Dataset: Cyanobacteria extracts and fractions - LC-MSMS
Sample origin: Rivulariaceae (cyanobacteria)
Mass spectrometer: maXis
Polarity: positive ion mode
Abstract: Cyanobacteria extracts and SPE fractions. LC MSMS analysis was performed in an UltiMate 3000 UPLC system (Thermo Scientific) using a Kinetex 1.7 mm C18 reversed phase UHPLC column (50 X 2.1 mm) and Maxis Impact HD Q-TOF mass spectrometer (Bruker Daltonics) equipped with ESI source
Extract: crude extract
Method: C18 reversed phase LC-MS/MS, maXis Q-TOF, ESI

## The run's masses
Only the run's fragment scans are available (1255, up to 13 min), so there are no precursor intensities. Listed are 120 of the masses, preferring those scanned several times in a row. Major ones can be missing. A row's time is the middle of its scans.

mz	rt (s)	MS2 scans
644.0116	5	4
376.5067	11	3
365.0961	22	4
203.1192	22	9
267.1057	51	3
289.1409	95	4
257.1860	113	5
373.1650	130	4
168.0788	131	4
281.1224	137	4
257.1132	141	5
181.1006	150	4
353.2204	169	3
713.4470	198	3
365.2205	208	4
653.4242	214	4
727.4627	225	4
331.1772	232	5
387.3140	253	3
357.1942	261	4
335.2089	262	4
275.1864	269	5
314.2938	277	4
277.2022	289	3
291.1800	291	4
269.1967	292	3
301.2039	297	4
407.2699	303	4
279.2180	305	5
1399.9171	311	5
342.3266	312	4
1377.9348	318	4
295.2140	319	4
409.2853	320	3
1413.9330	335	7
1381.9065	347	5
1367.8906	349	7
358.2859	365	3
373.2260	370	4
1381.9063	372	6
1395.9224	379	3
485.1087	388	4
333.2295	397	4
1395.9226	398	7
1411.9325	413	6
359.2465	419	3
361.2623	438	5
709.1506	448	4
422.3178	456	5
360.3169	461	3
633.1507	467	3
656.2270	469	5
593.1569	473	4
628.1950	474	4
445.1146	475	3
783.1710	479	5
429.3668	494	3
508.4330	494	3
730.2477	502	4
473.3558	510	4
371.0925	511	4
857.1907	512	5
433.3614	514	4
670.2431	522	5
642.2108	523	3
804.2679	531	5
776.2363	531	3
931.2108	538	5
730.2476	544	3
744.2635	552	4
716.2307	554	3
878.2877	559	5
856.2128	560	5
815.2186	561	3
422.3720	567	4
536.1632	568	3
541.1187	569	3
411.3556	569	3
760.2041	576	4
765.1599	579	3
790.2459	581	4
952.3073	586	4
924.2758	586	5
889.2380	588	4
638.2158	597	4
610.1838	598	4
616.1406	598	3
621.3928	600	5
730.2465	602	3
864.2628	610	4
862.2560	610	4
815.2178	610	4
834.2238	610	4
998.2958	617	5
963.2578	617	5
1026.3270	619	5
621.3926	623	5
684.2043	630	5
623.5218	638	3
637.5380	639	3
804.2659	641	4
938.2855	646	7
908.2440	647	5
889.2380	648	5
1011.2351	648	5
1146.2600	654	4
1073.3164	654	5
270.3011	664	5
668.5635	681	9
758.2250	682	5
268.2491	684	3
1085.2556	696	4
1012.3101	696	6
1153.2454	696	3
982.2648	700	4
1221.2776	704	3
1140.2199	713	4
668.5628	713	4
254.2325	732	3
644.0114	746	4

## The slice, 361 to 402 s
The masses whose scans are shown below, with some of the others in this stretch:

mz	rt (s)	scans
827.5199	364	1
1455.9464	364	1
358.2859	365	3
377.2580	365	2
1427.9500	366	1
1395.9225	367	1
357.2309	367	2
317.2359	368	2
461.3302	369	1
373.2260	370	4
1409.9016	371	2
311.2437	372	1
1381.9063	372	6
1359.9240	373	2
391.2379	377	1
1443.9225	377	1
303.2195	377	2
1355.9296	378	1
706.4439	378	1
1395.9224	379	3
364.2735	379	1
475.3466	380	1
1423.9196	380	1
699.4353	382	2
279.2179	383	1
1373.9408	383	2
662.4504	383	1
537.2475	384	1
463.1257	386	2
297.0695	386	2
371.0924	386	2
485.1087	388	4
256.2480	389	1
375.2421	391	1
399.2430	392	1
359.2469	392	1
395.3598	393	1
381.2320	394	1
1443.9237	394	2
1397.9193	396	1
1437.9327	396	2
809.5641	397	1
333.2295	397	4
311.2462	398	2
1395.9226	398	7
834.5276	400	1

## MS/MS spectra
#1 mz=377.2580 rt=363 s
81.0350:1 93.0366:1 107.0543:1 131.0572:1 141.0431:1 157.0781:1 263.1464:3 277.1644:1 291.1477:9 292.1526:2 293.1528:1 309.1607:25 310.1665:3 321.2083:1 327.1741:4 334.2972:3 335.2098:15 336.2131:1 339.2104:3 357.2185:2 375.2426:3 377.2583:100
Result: Ion formula probably C25H33N2O+.

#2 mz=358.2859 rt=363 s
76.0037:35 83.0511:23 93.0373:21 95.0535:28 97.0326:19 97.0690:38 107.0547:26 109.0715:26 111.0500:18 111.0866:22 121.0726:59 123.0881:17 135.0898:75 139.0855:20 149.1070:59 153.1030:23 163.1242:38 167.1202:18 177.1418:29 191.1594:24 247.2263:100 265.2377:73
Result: By mass alone: 153.1030 C8H13N2O+. Formula: undetermined. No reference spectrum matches.

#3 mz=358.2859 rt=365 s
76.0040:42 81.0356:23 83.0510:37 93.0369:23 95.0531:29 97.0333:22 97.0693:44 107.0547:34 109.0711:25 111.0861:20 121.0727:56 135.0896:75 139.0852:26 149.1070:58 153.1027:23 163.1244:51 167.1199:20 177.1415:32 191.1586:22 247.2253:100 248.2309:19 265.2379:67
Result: Formula: undetermined. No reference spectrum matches.

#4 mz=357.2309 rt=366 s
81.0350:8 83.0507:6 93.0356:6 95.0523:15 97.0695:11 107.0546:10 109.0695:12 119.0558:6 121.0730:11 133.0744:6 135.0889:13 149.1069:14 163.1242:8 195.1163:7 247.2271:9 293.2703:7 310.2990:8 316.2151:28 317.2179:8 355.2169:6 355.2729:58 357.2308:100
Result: By mass alone: 149.1069 C9H13N2+. Formula: undetermined. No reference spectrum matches.

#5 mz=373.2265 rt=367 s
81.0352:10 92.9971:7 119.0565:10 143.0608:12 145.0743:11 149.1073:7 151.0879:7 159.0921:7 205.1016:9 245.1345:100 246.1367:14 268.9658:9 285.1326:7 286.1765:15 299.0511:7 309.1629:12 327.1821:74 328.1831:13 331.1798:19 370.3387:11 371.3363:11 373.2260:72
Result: Losses from the precursor: C2H6O to 327.1821. Formula: undetermined. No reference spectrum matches.

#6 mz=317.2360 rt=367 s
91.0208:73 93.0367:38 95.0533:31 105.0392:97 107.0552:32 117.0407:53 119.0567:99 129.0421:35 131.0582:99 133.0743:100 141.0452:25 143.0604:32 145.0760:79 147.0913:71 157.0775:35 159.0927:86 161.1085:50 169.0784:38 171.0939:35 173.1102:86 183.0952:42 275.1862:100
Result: Losses from the precursor: C3H6 to 275.1862. Formula: undetermined. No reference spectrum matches.

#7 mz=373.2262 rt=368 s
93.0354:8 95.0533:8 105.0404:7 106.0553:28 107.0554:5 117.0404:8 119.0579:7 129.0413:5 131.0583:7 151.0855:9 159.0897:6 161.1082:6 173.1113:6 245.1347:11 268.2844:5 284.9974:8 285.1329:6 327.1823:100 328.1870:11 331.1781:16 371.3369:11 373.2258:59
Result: Losses from the precursor: C3H6 to 331.1781, C2H6O to 327.1823. Formula: undetermined. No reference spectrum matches.

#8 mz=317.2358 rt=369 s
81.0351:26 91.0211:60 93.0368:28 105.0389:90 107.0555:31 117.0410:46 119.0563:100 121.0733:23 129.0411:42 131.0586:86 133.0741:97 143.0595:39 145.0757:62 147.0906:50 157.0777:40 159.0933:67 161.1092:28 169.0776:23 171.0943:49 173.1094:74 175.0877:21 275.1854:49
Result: Losses from the precursor: C3H6 to 275.1854. Formula: undetermined. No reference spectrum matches.

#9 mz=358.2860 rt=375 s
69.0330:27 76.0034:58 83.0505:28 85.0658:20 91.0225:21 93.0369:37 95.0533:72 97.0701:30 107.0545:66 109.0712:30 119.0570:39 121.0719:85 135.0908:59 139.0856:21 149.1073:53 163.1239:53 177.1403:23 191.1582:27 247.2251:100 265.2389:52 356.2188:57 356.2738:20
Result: By mass alone: 85.0658 C5H9O+. Formula: undetermined. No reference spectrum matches.

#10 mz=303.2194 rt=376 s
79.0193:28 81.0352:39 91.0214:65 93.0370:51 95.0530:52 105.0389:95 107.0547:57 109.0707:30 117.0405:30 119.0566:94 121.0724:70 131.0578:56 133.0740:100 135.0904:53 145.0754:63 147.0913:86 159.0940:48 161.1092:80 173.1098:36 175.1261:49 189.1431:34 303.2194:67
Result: Formula: undetermined. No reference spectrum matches.

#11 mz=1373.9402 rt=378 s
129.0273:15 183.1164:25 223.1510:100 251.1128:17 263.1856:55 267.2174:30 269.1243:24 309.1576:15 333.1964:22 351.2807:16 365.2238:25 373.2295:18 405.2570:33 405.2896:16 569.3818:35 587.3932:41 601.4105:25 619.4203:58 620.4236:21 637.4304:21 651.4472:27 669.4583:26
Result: [M+H]+ of C74H132O22, probably Symplocolide A, COC1CC(O)CC(=O)OC(C(C)C(O)C(C)CCC2CC(OC)CC(C)O2)C(C)C(O)CC(O)C(C)C(OC)CC2CC=CC(CC(OC)CC(O)CC(=O)OC(C(C)C(O)C(C)CCC3CC(OC)CC(C)O3)C(C)C(O)CC(O)C(C)C(OC)CC3CC=CC(C1)O3)O2. Some main peaks are unassigned, so the spectrum may be mixed.

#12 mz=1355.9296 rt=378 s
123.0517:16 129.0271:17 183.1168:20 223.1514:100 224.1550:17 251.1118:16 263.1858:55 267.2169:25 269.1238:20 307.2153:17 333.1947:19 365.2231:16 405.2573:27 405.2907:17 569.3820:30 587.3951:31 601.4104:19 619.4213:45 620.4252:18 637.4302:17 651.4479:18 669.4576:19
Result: Ion formula C74H131O21+; adduct and structure open. Some main peaks are unassigned, so the spectrum may be mixed.

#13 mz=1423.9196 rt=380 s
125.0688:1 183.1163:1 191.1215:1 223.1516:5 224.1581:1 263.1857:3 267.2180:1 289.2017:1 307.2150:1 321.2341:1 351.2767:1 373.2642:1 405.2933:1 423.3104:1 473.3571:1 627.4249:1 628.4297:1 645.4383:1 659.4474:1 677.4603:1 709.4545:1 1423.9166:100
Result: Ion formula probably C75H119N14O13+. This scan alone may not settle the call. (p = 0.75).
Annotated peaks: m/z 1423.9166 precursor; m/z 267.2180 C14H27N4O+; m/z 223.1516 C6H19N6O3+; m/z 183.1163 C14H15+

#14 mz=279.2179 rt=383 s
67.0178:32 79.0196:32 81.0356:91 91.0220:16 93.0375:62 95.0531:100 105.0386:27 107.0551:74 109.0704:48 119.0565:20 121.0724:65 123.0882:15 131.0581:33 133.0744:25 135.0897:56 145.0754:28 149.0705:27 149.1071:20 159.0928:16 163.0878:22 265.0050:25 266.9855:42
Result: Formula: undetermined. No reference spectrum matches.

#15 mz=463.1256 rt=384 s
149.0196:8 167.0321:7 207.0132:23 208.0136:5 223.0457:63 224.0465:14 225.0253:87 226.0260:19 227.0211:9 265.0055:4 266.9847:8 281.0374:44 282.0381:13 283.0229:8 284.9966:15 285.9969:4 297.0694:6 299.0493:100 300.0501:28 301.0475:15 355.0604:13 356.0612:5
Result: Ion formula probably C22H23O11+. This ion alone may not settle the call.

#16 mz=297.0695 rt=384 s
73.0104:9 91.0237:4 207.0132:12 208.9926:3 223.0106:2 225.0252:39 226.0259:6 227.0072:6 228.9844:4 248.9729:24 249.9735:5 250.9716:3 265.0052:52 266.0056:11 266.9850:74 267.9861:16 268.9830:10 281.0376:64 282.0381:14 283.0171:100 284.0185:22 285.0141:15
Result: Reads as metal adduct ion. (p = 0.70)

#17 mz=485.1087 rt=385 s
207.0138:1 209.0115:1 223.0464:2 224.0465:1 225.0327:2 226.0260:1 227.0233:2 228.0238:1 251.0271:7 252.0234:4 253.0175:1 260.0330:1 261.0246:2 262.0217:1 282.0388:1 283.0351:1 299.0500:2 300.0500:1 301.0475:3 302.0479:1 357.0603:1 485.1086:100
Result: Ion formula probably C22H22NaO11+. This scan alone may not settle the call. (p = 0.75).
Annotated peaks: m/z 485.1086 precursor; m/z 299.0500 C14H12NaO6+; m/z 261.0246 C9H9O9+; m/z 223.0464 C7H11O8+; m/z 207.0138 C6H7O8+

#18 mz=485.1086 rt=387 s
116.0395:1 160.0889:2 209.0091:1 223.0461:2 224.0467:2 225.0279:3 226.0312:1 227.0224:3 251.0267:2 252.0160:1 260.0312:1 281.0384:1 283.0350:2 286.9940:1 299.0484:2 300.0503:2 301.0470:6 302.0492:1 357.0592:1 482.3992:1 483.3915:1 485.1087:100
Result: Ion formula probably C22H22NaO11+. This scan alone may not settle the call.

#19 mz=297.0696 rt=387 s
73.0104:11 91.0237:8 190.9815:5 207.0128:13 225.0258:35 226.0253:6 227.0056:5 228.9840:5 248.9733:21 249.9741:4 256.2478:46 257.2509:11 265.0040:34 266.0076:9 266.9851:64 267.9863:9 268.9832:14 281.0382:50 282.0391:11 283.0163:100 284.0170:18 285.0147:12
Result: Reads as metal adduct ion. (p = 0.70)

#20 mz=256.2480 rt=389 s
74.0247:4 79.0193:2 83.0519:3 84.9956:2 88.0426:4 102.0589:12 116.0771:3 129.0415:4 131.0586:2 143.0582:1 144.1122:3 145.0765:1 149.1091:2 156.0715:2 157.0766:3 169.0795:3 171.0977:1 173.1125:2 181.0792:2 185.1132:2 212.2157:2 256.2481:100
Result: Formula: undetermined. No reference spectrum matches.

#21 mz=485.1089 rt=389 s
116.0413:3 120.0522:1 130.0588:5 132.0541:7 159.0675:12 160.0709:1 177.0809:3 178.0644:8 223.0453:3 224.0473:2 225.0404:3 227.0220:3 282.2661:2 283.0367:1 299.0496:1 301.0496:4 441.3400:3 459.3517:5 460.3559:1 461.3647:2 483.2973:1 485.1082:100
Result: Ion formula probably C22H22NaO11+. This scan alone may not settle the call.

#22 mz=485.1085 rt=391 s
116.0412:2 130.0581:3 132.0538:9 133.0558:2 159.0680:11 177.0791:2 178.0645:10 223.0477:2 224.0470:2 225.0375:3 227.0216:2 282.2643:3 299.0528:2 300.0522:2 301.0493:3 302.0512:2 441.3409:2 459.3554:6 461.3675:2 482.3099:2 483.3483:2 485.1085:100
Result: Ion formula probably C22H22NaO11+. This scan alone may not settle the call.

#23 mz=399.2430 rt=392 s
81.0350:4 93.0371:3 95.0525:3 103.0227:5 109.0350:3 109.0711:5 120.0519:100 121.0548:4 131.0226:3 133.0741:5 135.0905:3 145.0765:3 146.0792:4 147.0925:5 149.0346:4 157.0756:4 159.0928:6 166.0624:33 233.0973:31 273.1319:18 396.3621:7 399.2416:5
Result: Candidate ion formulas, none certain: C22H31N4O3+, score 0.09. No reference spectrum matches.

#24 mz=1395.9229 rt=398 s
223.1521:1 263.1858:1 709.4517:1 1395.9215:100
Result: Ion formula probably C74H132NaO22+. (p = 0.50).
Annotated peaks: m/z 1395.9215 precursor; m/z 263.1858 C13H27O5+; m/z 223.1521 C10H23O5+
Ranked candidates for C74H132O22 [M+Na]+: Symplocolide A, COC1CC(O)CC(=O)OC(C(C)C(O)C(C)CCC2CC(OC)CC(C)O2)C(C)C(O)CC(O)C(C)C(OC)CC2CC=CC(CC(OC)CC(O)CC(=O)OC(C(C)C(O)C(C)CCC3CC(OC)CC(C)O3)C(C)C(O)CC(O)C(C)C(OC)CC3CC=CC(C1)O3)O2, p=47%; other, p=53%

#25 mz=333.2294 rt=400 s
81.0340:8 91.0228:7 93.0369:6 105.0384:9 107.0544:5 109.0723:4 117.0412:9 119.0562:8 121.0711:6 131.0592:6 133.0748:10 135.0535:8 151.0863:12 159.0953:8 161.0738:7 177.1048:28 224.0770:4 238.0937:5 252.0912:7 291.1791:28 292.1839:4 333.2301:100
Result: Losses from the precursor: C3H6 to 291.1791. Formula: undetermined. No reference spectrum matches.

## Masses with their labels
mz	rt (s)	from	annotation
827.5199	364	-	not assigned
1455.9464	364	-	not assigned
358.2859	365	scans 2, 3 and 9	not assigned
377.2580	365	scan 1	tentatively C25H33N2O+
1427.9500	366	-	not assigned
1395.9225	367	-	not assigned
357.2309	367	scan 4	not assigned
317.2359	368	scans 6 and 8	not assigned
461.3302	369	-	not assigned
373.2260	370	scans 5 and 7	not assigned
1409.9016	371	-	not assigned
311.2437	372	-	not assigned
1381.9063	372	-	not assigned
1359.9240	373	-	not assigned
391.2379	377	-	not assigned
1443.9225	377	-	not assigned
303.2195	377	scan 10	not assigned
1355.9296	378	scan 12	probably C74H131O21+ (the spectrum may be mixed)
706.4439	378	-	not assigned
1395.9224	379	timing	probably [M+Na]+ of the molecule that gives 1373.9408 (likely Symplocolide A)
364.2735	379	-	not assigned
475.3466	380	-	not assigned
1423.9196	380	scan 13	tentatively C75H119N14O13+
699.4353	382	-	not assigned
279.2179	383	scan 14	not assigned
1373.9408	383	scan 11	likely Symplocolide A, C74H132O22 [M+H]+ (the spectrum may be mixed)
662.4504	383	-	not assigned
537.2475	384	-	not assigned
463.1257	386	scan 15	tentatively C22H23O11+
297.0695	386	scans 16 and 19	probably a metal adduct ion
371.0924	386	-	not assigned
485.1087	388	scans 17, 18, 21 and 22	tentatively C22H22NaO11+
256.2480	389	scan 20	not assigned
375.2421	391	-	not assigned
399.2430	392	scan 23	not assigned
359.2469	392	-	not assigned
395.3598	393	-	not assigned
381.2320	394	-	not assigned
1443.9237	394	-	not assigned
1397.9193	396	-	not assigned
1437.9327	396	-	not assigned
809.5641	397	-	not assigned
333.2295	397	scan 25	not assigned
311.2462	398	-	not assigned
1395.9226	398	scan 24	tentatively C74H132NaO22+
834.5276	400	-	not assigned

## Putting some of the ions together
- At 383 s, 2 masses probably come from one molecule, likely Symplocolide A (C74H132O22): 1373.9408 [M+H]+ and 1395.9224 [M+Na]+.